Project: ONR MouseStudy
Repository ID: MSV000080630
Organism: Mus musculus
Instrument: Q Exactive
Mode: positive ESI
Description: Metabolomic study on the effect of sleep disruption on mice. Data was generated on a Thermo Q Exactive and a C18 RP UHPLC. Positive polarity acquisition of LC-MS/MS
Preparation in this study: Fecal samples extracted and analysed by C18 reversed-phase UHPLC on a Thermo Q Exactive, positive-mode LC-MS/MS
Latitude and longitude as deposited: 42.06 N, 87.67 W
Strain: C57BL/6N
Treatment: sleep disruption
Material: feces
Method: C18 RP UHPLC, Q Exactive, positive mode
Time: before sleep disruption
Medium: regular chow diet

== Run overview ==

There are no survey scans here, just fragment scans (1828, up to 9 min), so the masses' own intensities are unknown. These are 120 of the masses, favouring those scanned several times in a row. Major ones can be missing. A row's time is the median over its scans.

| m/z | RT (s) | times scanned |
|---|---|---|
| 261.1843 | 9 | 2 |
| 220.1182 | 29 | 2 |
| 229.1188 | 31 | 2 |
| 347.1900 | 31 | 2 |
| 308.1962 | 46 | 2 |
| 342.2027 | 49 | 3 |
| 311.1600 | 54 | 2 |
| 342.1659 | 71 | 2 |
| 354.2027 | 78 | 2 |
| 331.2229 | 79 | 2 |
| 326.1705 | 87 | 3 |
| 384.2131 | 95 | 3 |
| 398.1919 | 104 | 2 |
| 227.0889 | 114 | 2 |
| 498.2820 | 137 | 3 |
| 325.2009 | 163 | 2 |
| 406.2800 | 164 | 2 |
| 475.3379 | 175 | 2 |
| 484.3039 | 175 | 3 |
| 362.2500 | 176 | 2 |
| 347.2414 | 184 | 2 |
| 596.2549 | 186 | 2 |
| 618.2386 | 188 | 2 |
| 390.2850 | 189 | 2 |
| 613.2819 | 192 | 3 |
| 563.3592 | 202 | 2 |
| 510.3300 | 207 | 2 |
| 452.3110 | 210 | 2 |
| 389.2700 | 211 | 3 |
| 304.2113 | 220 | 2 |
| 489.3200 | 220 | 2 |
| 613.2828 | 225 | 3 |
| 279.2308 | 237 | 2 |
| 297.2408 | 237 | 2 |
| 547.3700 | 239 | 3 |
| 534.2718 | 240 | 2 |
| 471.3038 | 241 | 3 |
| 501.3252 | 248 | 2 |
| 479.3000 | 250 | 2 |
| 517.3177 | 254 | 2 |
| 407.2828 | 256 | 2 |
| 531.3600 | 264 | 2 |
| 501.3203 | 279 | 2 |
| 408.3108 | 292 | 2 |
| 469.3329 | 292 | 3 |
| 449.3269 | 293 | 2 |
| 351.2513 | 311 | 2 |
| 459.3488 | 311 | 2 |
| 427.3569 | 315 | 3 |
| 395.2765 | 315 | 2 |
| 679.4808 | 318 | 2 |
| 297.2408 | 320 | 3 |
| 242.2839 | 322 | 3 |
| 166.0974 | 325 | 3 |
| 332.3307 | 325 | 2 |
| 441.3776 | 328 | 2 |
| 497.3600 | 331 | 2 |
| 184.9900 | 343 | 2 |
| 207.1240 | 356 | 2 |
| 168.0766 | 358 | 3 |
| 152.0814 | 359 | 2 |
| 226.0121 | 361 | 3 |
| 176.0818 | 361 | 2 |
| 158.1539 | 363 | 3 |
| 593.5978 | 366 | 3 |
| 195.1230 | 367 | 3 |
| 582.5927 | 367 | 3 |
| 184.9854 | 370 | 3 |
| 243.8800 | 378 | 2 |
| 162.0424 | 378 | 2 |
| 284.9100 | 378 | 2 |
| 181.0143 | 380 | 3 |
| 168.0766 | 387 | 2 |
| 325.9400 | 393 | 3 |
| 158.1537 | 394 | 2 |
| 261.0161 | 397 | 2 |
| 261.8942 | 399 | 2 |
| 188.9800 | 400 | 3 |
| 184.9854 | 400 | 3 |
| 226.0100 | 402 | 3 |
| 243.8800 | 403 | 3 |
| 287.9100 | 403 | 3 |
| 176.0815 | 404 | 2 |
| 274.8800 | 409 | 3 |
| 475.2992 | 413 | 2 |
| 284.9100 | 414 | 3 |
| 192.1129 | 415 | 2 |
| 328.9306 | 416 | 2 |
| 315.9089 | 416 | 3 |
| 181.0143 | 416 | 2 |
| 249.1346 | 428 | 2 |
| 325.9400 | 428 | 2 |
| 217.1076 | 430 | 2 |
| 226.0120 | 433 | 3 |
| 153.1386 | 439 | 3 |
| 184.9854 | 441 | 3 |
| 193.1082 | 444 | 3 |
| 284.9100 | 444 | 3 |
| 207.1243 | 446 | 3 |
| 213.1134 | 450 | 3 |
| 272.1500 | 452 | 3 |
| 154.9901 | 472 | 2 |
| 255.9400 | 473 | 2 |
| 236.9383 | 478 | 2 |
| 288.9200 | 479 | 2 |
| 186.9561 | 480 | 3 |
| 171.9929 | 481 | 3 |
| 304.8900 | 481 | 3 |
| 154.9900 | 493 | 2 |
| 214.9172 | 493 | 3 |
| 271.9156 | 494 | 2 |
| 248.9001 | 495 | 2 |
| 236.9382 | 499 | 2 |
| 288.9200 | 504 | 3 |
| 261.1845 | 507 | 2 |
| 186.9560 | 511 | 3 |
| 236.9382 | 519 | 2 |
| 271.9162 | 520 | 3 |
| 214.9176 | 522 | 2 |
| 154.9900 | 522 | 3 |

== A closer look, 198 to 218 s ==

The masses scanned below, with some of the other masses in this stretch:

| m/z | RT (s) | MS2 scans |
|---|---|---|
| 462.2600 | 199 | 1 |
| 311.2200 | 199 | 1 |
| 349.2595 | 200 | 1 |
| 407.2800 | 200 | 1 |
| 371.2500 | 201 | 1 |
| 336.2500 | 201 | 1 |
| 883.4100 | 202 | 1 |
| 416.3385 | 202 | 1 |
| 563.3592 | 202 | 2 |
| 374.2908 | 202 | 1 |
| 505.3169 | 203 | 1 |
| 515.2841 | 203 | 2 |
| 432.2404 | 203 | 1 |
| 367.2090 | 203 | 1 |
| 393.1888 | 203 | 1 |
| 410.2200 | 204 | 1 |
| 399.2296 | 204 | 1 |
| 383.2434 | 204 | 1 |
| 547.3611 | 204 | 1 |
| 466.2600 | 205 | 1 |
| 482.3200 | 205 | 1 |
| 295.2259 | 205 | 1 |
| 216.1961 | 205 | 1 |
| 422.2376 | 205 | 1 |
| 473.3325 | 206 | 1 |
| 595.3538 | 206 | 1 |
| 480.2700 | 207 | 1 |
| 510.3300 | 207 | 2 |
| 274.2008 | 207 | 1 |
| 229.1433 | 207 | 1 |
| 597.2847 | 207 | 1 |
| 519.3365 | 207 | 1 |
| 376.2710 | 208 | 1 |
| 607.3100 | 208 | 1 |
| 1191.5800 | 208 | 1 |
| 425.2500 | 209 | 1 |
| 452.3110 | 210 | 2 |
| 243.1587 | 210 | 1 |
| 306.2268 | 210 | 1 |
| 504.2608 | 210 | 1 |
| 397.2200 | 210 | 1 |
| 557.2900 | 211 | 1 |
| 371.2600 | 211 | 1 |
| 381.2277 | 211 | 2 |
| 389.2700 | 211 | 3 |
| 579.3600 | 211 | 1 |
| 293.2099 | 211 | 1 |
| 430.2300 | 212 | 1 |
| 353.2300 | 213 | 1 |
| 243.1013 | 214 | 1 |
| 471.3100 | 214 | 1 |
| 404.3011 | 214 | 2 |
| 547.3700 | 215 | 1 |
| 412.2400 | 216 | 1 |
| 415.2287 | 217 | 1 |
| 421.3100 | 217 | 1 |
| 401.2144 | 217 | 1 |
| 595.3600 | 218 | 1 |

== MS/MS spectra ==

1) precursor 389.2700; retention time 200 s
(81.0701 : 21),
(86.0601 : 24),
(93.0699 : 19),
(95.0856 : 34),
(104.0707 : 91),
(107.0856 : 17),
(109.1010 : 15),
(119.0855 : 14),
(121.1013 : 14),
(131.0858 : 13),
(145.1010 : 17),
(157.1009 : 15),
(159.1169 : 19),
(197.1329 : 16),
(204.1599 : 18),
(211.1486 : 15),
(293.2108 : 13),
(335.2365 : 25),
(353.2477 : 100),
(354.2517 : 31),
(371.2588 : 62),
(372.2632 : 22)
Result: Tentative composition C24H37O4+. Confidence 0.76. Likely class: Steroids and steroid derivatives.
Peak assignments:
81.0701 C6H9+
93.0699 C7H9+
95.0856 C7H11+
107.0856 C8H11+
109.1010 C8H13+
119.0855 C9H11+
131.0858 C10H11+
145.1010 C11H13+
157.1009 C12H13+
159.1169 C12H15+
197.1329 C15H17+
211.1486 C16H19+
293.2108 C18H29O3+ loss of C6H8O
335.2365 C24H31O+ loss of 3 H2O
353.2477 C24H33O2+ loss of 2 H2O
371.2588 C24H35O3+ loss of H2O

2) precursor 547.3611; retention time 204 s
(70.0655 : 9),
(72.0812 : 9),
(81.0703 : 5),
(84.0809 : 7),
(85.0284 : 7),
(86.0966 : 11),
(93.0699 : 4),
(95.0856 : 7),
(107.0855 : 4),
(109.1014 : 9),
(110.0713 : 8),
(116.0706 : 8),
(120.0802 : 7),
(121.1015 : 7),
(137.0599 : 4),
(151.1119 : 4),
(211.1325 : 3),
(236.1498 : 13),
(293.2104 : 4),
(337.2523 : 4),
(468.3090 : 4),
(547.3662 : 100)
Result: Fragments with one fitting formula: 120.0802 C8H10N+, 116.0706 C5H10NO2+, 109.1014 C8H13+, 107.0855 C8H11+, 95.0856 C7H11+, 93.0699 C7H9+, 86.0966 C5H12N+, 85.0284 C4H5O2+, 84.0809 C5H10N+, 81.0703 C6H9+, 72.0812 C4H10N+, 70.0655 C4H8N+.

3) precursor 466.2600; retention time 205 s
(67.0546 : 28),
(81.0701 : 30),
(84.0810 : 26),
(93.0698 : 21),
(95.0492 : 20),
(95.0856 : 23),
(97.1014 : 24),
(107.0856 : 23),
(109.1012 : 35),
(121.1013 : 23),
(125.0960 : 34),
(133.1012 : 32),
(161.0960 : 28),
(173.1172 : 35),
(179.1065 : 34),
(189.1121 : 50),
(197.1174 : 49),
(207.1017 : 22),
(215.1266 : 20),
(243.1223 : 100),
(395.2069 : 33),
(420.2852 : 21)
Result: Fragments with one fitting formula: 133.1012 C10H13+, 109.1012 C8H13+, 107.0856 C8H11+, 97.1014 C7H13+, 95.0856 C7H11+, 93.0698 C7H9+, 84.0810 C5H10N+, 81.0701 C6H9+, 67.0546 C5H7+. Candidate ion formulas, none certain: C25H40NO5S+ 0.38; C28H36NO5+ 0.16.

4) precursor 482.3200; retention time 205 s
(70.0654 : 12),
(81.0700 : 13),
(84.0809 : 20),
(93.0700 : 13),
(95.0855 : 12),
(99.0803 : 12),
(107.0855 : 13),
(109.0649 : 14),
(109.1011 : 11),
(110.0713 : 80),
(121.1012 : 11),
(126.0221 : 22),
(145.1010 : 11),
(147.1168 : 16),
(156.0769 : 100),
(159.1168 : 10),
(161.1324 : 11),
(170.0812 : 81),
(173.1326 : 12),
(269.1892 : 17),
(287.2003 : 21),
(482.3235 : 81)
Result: Fragments with one fitting formula: 173.1326 C13H17+, 161.1324 C12H17+, 159.1168 C12H15+, 147.1168 C11H15+, 145.1010 C11H13+, 109.1011 C8H13+, 107.0855 C8H11+, 95.0855 C7H11+, 93.0700 C7H9+, 84.0809 C5H10N+, 81.0700 C6H9+, 70.0654 C4H8N+. Candidate ion formulas, none certain: C25H44N3O6+ 0.29.

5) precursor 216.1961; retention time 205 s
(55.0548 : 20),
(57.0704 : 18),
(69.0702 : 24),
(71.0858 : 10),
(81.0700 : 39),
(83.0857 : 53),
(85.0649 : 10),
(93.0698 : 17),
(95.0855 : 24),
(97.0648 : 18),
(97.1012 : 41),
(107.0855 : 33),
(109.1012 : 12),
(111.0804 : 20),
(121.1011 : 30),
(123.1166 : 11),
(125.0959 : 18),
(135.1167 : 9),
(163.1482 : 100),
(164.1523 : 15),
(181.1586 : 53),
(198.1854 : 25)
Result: Ion formula C12H26NO2+; adduct and structure open. Confidence 1.00. Likely class: Fatty Acyls.
Peak assignments:
55.0548 C4H7+
57.0704 C4H9+
69.0702 C5H9+
71.0858 C5H11+
81.0700 C6H9+
83.0857 C6H11+
85.0649 C5H9O+
93.0698 C7H9+
95.0855 C7H11+
97.0648 C6H9O+
97.1012 C7H13+
107.0855 C8H11+
109.1012 C8H13+
111.0804 C7H11O+
123.1166 C9H15+
135.1167 C10H15+
163.1482 C12H19+ loss of 2 H2O + NH3
181.1586 C12H21O+ loss of H2O + NH3
198.1854 C12H24NO+ loss of H2O

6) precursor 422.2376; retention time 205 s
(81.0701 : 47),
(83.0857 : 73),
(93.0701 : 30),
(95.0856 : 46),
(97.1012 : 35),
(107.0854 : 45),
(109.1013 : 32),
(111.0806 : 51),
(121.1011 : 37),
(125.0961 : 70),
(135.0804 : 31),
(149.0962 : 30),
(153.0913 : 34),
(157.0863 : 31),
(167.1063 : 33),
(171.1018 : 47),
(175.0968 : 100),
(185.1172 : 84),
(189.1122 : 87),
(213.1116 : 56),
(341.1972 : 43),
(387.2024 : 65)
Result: Tentative composition C19H36NO9+. Confidence 0.76.
Peak assignments:
81.0701 C6H9+
83.0857 C6H11+
93.0701 C7H9+
95.0856 C7H11+
97.1012 C7H13+
107.0854 C8H11+
109.1013 C8H13+
111.0806 C7H11O+
125.0961 C8H13O+
135.0804 C9H11O+
149.0962 C10H13O+
153.0913 C9H13O2+
157.0863 C8H13O3+
167.1063 C10H15O2+
171.1018 C9H15O3+
175.0968 C8H15O4+
185.1172 C10H17O3+
189.1122 C9H17O4+
213.1116 C11H17O4+
341.1972 C18H29O6+
387.2024 C19H31O8+ loss of H2O + NH3

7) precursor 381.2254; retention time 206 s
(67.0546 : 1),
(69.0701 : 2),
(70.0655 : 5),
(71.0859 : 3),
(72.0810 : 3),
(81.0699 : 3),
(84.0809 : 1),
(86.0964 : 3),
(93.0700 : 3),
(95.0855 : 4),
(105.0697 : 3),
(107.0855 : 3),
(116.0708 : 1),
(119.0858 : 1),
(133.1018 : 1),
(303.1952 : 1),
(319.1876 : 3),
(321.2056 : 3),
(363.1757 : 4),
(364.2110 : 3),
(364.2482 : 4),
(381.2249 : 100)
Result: Losses from the precursor: C2H4O2 to 321.2056. Fragments with one fitting formula: 133.1018 C10H13+, 119.0858 C9H11+, 116.0708 C5H10NO2+, 107.0855 C8H11+, 105.0697 C8H9+, 95.0855 C7H11+, 93.0700 C7H9+, 86.0964 C5H12N+, 84.0809 C5H10N+, 81.0699 C6H9+, 72.0810 C4H10N+, 71.0859 C5H11+, 70.0655 C4H8N+, 69.0701 C5H9+, 67.0546 C5H7+.

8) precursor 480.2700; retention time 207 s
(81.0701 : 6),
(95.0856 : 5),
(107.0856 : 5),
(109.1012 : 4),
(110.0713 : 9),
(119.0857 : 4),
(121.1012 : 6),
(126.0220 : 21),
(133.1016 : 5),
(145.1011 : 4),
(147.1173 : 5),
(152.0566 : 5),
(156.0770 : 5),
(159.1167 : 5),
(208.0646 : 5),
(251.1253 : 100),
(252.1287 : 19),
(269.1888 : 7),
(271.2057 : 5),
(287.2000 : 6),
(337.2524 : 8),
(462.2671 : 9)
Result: Fragments with one fitting formula: 133.1016 C10H13+, 107.0856 C8H11+, 95.0856 C7H11+, 81.0701 C6H9+. Candidate ion formulas, none certain: C24H38N3O7+ 0.10.

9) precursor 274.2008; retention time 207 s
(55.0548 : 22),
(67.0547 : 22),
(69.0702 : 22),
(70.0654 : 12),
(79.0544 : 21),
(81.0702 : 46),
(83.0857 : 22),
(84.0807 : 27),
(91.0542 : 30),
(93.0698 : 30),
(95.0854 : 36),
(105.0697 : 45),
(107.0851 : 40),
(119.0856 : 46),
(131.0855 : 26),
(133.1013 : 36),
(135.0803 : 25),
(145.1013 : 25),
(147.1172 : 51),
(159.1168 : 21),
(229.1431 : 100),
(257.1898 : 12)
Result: Ion formula C14H28NO4+; adduct and structure open. Confidence 0.92.
Peak assignments:
55.0548 C4H7+
67.0547 C5H7+
69.0702 C5H9+
79.0544 C6H7+
81.0702 C6H9+
83.0857 C6H11+
91.0542 C7H7+
93.0698 C7H9+
95.0854 C7H11+
105.0697 C8H9+
107.0851 C8H11+
119.0856 C9H11+
131.0855 C10H11+
133.1013 C10H13+
135.0803 C9H11O+
145.1013 C11H13+
147.1172 C11H15+
159.1168 C12H15+
229.1431 C12H21O4+ loss of C2H7N

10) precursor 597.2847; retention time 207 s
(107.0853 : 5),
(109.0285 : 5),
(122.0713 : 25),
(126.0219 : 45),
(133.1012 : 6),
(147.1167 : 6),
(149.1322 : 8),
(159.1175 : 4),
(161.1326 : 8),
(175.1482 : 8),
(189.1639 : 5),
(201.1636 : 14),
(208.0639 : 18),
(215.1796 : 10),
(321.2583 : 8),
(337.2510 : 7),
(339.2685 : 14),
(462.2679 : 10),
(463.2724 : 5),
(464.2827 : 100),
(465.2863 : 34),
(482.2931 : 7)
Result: [M+NH4]+ of C26H45NO9S2; probably Taurochenodeoxycholic acid 3-sulfate, CC(CCC(=O)NCCS(=O)(=O)O)C1CCC2C3C(O)CC4CC(OS(=O)(=O)O)CCC4(C)C3CCC12C or a near isomer. Confidence 0.83. Likely class: Steroids and steroid derivatives. A better scan would help confirm this.
Peak assignments:
107.0853 C8H11+
109.0285 C6H5O2+
126.0219 C2H8NO3S+
133.1012 C10H13+
147.1167 C11H15+
149.1322 C11H17+
159.1175 C12H15+
161.1326 C12H17+
175.1482 C13H19+
189.1639 C14H21+
201.1636 C15H21+
208.0639 C7H14NO4S+
215.1796 C16H23+
339.2685 C24H35O+
463.2724 C23H43O7S+
464.2827 C22H42NO9+
Possible structures for C26H45NO9S2 [M+NH4]+ (probability):
Taurochenodeoxycholic acid 3-sulfate, CC(CCC(=O)NCCS(=O)(=O)O)C1CCC2C3C(O)CC4CC(OS(=O)(=O)O)CCC4(C)C3CCC12C (0.35)
Taurochenodeoxycholic acid 7-sulfate, CC(CCC(=O)NCCS(=O)(=O)O)C1CCC2C3C(OS(=O)(=O)O)CC4CC(O)CCC4(C)C3CCC12C (0.11)
taurodeoxycholic acid 3-sulfate, CC(CCC(=O)NCCS(=O)(=O)O)C1CCC2C3CCC4CC(OS(=O)(=O)O)CCC4(C)C3CC(O)C12C (0.08)
something else (0.46)

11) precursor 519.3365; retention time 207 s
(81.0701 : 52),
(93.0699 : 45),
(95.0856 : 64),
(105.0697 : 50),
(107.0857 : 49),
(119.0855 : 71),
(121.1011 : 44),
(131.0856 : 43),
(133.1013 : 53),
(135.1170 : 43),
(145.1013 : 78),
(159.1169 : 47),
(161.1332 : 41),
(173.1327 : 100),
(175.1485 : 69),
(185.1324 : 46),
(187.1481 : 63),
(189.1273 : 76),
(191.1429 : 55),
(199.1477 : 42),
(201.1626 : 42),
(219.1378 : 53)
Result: Fragments with one fitting formula: 173.1327 C13H17+, 161.1332 C12H17+, 159.1169 C12H15+, 145.1013 C11H13+, 135.1170 C10H15+, 133.1013 C10H13+, 131.0856 C10H11+, 119.0855 C9H11+, 107.0857 C8H11+, 105.0697 C8H9+, 95.0856 C7H11+, 93.0699 C7H9+, 81.0701 C6H9+.

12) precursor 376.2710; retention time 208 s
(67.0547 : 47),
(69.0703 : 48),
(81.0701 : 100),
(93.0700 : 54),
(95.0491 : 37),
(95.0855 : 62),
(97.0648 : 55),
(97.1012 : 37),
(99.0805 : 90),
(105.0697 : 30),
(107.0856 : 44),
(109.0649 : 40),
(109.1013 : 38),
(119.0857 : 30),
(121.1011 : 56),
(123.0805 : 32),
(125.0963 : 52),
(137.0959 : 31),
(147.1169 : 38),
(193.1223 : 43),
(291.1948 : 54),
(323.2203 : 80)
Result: Ion formula C19H38NO6+; adduct and structure open. Confidence 1.00.
Peak assignments:
67.0547 C5H7+
69.0703 C5H9+
81.0701 C6H9+
93.0700 C7H9+
95.0491 C6H7O+
95.0855 C7H11+
97.0648 C6H9O+
97.1012 C7H13+
99.0805 C6H11O+
105.0697 C8H9+
107.0856 C8H11+
109.0649 C7H9O+
109.1013 C8H13+
119.0857 C9H11+
123.0805 C8H11O+
125.0963 C8H13O+
137.0959 C9H13O+
147.1169 C11H15+
193.1223 C12H17O2+
291.1948 C18H27O3+
323.2203 C19H31O4+ loss of 2 H2O + NH3

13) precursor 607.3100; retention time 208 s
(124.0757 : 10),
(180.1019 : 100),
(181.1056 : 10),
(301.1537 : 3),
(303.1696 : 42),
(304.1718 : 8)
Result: Tentative composition C33H43N4O7+. Confidence 0.89.
Peak assignments:
124.0757 C7H10NO+
180.1019 C10H14NO2+
303.1696 C17H23N2O3+

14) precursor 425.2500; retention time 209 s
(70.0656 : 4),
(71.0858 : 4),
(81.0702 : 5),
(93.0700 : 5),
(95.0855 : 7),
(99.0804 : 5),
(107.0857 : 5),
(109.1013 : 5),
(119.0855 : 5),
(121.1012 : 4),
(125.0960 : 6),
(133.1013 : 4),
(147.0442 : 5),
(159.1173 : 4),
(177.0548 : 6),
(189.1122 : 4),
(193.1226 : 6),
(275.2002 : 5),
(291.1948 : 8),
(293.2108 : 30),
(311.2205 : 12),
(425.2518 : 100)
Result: Fragments with one fitting formula: 159.1173 C12H15+, 133.1013 C10H13+, 119.0855 C9H11+, 109.1013 C8H13+, 107.0857 C8H11+, 95.0855 C7H11+, 93.0700 C7H9+, 81.0702 C6H9+, 71.0858 C5H11+, 70.0656 C4H8N+.

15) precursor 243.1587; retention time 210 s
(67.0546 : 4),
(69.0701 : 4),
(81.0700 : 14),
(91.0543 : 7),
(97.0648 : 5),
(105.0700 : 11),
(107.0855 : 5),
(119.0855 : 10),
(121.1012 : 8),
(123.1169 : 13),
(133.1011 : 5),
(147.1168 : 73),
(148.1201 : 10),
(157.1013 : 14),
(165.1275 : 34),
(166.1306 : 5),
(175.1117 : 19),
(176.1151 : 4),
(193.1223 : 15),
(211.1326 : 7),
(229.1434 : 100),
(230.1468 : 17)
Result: Tentatively the lipid FA 12:2;O2 methyl ester (C13H22O4, [M+H]+). Confidence 0.54.
Peak assignments:
81.0700 C6H9+
91.0543 C7H7+
97.0648 C6H9O+
105.0700 C8H9+
107.0855 C8H11+
119.0855 C9H11+
123.1169 C9H15+
133.1011 C10H13+
147.1168 C11H15+
157.1013 C12H13+
165.1275 C11H17O+ loss of C2H6O3
175.1117 C12H15O+
193.1223 C12H17O2+
211.1326 C12H19O3+ loss of CH4O
229.1434 C12H21O4+ loss of CH2

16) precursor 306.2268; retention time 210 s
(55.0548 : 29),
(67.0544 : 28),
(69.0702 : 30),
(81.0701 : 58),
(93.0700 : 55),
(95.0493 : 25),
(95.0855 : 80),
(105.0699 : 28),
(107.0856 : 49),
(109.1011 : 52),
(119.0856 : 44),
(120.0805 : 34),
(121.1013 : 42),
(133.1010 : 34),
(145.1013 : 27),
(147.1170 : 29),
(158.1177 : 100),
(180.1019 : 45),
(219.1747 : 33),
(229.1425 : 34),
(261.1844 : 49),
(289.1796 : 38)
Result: Fragments with one fitting formula: 147.1170 C11H15+, 145.1013 C11H13+, 133.1010 C10H13+, 120.0805 C8H10N+, 119.0856 C9H11+, 109.1011 C8H13+, 107.0856 C8H11+, 105.0699 C8H9+, 95.0855 C7H11+, 93.0700 C7H9+, 81.0701 C6H9+, 69.0702 C5H9+, 67.0544 C5H7+, 55.0548 C4H7+. Candidate ion formulas, none certain: C15H32NO5+ 0.48.

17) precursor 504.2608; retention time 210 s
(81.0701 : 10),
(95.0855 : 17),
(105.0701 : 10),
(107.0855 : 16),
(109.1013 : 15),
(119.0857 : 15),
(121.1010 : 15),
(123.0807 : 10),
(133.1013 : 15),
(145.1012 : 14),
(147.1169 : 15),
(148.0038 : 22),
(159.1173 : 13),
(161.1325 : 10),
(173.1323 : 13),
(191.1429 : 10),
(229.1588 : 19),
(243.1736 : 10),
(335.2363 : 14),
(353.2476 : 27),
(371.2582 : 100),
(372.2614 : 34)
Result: Ion formula C24H42NO8S+; adduct and structure open. Confidence 0.99. Likely class: Steroids and steroid derivatives.
Peak assignments:
81.0701 C6H9+
95.0855 C7H11+
105.0701 C8H9+
107.0855 C8H11+
109.1013 C8H13+
119.0857 C9H11+
123.0807 C8H11O+
133.1013 C10H13+
145.1012 C11H13+
147.1169 C11H15+
159.1173 C12H15+
161.1325 C12H17+
173.1323 C13H17+
191.1429 C13H19O+
229.1588 C16H21O+
243.1736 C17H23O+

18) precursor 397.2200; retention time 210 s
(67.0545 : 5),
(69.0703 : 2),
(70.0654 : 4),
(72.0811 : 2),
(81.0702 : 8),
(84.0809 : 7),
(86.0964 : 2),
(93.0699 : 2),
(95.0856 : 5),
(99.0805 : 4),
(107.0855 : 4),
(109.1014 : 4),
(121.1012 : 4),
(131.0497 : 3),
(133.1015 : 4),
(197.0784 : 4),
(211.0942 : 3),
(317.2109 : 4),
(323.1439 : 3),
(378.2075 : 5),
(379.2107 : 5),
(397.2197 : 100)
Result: Losses from the precursor: H2O to 379.2107. Fragments with one fitting formula: 133.1015 C10H13+, 109.1014 C8H13+, 107.0855 C8H11+, 95.0856 C7H11+, 93.0699 C7H9+, 86.0964 C5H12N+, 84.0809 C5H10N+, 81.0702 C6H9+, 72.0811 C4H10N+, 70.0654 C4H8N+, 69.0703 C5H9+, 67.0545 C5H7+.

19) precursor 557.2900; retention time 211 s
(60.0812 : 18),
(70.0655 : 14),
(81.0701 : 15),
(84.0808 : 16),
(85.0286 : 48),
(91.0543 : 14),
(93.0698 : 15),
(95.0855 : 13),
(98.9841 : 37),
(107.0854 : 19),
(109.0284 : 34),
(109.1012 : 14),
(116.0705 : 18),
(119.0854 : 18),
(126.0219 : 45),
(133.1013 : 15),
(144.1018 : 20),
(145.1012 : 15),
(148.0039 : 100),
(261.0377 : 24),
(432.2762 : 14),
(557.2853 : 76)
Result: Fragments with one fitting formula: 145.1012 C11H13+, 133.1013 C10H13+, 119.0854 C9H11+, 116.0705 C5H10NO2+, 109.1012 C8H13+, 107.0854 C8H11+, 95.0855 C7H11+, 93.0698 C7H9+, 91.0543 C7H7+, 85.0286 C4H5O2+, 84.0808 C5H10N+, 81.0701 C6H9+, 70.0655 C4H8N+, 60.0812 C3H10N+.

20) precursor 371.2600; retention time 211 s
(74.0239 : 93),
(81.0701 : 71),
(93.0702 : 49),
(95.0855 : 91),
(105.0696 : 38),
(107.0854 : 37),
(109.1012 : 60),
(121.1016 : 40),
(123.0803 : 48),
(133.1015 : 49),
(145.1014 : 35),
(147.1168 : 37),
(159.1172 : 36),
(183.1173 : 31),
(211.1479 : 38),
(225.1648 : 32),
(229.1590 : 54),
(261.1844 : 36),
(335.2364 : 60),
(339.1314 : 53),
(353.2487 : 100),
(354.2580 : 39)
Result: Losses from the precursor: H2O to 353.2487. Fragments with one fitting formula: 159.1172 C12H15+, 147.1168 C11H15+, 145.1014 C11H13+, 133.1015 C10H13+, 109.1012 C8H13+, 107.0854 C8H11+, 105.0696 C8H9+, 95.0855 C7H11+, 93.0702 C7H9+, 81.0701 C6H9+, 74.0239 C2H4NO2+.

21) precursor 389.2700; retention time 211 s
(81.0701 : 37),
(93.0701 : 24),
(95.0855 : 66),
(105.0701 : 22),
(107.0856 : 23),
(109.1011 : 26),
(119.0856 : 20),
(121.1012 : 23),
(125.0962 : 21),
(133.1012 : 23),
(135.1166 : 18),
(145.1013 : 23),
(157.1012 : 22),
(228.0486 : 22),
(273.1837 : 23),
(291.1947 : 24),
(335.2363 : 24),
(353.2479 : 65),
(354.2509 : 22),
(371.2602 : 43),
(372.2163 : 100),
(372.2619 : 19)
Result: Losses from the precursor: H2O to 371.2602, 2 H2O to 353.2479. Fragments with one fitting formula: 157.1012 C12H13+, 145.1013 C11H13+, 135.1166 C10H15+, 133.1012 C10H13+, 119.0856 C9H11+, 109.1011 C8H13+, 107.0856 C8H11+, 105.0701 C8H9+, 95.0855 C7H11+, 93.0701 C7H9+, 81.0701 C6H9+.

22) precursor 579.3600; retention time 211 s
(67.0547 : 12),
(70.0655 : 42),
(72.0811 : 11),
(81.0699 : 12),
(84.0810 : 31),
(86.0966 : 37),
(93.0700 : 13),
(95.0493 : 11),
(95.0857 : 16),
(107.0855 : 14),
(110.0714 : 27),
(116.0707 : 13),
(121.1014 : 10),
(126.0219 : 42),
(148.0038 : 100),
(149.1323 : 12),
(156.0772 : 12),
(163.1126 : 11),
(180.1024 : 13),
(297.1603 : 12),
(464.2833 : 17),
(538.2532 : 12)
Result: Fragments with one fitting formula: 163.1126 C11H15O+, 149.1323 C11H17+, 116.0707 C5H10NO2+, 107.0855 C8H11+, 95.0857 C7H11+, 93.0700 C7H9+, 86.0966 C5H12N+, 84.0810 C5H10N+, 81.0699 C6H9+, 72.0811 C4H10N+, 70.0655 C4H8N+, 67.0547 C5H7+. Candidate ion formulas, none certain: C38H47N2O3+ 0.09.

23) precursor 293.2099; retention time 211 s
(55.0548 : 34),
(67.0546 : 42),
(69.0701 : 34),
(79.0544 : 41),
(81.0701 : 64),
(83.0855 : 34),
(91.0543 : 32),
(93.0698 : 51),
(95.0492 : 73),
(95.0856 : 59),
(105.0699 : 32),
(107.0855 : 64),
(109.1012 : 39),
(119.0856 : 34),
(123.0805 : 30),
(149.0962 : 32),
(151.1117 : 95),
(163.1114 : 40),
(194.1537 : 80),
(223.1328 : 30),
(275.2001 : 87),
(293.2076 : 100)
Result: Losses from the precursor: H2O to 275.2001. Fragments with one fitting formula: 119.0856 C9H11+, 109.1012 C8H13+, 107.0855 C8H11+, 105.0699 C8H9+, 95.0856 C7H11+, 93.0698 C7H9+, 91.0543 C7H7+, 83.0855 C6H11+, 81.0701 C6H9+, 79.0544 C6H7+, 69.0701 C5H9+, 67.0546 C5H7+, 55.0548 C4H7+.

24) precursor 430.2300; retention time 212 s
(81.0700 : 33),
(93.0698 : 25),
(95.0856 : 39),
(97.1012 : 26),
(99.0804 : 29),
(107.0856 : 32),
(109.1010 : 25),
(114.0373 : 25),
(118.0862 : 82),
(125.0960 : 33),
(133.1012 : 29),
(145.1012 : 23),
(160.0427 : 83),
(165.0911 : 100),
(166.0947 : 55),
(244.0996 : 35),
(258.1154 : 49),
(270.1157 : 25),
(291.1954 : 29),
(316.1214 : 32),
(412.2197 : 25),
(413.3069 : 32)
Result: Losses from the precursor: H2O to 412.2197. Fragments with one fitting formula: 145.1012 C11H13+, 133.1012 C10H13+, 118.0862 C5H12NO2+, 109.1010 C8H13+, 107.0856 C8H11+, 97.1012 C7H13+, 95.0856 C7H11+, 93.0698 C7H9+, 81.0700 C6H9+.

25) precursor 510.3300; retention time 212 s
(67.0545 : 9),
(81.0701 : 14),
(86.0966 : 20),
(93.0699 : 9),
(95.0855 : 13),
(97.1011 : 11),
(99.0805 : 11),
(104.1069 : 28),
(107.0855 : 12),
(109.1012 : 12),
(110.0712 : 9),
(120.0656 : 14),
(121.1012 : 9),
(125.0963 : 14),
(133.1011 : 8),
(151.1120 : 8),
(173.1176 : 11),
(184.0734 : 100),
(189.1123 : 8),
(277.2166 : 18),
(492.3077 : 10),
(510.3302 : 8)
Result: Fragments with one fitting formula: 133.1011 C10H13+, 120.0656 C4H10NO3+, 109.1012 C8H13+, 107.0855 C8H11+, 104.1069 C5H14NO+, 97.1011 C7H13+, 95.0855 C7H11+, 93.0699 C7H9+, 86.0966 C5H12N+, 81.0701 C6H9+, 67.0545 C5H7+.

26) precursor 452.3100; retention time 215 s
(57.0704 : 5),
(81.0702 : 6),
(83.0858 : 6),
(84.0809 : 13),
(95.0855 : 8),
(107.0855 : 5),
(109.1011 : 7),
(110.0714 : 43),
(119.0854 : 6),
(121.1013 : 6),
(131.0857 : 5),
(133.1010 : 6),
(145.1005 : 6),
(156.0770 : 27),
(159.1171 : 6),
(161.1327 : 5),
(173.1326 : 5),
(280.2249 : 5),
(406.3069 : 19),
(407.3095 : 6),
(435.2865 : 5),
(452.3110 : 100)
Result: Tentative composition C24H42N3O5+. A better scan would help confirm this. Confidence 0.67.
Peak assignments:
57.0704 C4H9+
81.0702 C6H9+
83.0858 C6H11+
84.0809 C5H10N+
95.0855 C7H11+
107.0855 C8H11+
109.1011 C8H13+
110.0714 C5H8N3+
119.0854 C9H11+
131.0857 C10H11+
133.1010 C10H13+
145.1005 C11H13+
156.0770 C6H10N3O2+
159.1171 C12H15+
161.1327 C12H17+
173.1326 C13H17+
280.2249 C12H30N3O4+
406.3069 C23H40N3O3+ loss of CH2O2
435.2865 C24H39N2O5+ loss of NH3
452.3110 C24H42N3O5+ (precursor)

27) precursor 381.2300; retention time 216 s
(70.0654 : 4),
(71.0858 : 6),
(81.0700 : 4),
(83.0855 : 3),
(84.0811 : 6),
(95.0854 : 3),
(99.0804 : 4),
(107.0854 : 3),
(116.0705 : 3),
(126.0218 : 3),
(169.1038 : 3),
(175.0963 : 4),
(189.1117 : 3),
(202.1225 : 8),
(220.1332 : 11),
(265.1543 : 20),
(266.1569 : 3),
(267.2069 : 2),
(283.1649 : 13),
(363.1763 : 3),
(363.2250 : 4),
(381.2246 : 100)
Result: Fragments with one fitting formula: 116.0705 C5H10NO2+, 107.0854 C8H11+, 95.0854 C7H11+, 84.0811 C5H10N+, 83.0855 C6H11+, 81.0700 C6H9+, 71.0858 C5H11+, 70.0654 C4H8N+.

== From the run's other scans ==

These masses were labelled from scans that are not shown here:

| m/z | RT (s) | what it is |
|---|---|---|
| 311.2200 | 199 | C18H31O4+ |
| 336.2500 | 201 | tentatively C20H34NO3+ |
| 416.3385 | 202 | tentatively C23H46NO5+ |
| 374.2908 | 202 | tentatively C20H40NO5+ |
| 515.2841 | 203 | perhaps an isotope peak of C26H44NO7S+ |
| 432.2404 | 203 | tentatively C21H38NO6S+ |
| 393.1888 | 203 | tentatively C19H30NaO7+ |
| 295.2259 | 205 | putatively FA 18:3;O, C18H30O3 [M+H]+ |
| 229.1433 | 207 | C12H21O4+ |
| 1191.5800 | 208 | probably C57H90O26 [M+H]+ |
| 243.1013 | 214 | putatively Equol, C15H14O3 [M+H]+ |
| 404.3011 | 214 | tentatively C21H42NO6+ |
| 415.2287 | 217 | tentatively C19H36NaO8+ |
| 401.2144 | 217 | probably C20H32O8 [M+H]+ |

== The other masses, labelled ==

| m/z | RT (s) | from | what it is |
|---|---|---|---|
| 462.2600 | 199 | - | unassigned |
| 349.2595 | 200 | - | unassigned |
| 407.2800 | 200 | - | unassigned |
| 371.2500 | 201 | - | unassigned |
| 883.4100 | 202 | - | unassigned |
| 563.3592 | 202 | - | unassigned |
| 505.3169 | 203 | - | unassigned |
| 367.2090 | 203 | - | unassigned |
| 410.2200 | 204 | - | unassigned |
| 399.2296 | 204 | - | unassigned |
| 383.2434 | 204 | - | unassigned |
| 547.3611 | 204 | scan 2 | unassigned |
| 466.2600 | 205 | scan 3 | unassigned |
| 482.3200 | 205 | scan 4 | unassigned |
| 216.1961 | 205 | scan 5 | C12H26NO2+ |
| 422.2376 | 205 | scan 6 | tentatively C19H36NO9+ |
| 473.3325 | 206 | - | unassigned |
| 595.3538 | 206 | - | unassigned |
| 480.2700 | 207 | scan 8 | unassigned |
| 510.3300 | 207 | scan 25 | unassigned |
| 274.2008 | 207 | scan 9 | C14H28NO4+ |
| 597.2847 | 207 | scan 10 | likely Taurochenodeoxycholic acid 3-sulfate or an isomer, C26H45NO9S2 [M+NH4]+ |
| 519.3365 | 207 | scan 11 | unassigned |
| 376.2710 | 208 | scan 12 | C19H38NO6+ |
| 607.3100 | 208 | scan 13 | tentatively C33H43N4O7+ |
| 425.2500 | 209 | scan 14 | unassigned |
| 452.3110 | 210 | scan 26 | tentatively C24H42N3O5+ |
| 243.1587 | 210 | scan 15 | tentatively FA 12:2;O2 methyl ester, C13H22O4 [M+H]+ |
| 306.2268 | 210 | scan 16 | unassigned |
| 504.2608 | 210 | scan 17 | C24H42NO8S+ |
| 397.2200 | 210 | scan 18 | unassigned |
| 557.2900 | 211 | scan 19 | unassigned |
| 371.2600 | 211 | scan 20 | unassigned |
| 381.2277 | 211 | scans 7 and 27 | unassigned |
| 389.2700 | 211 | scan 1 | tentatively C24H37O4+ |
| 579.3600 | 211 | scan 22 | unassigned |
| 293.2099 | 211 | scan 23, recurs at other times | unassigned (perhaps background, or a peak's tail) |
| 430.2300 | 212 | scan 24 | unassigned |
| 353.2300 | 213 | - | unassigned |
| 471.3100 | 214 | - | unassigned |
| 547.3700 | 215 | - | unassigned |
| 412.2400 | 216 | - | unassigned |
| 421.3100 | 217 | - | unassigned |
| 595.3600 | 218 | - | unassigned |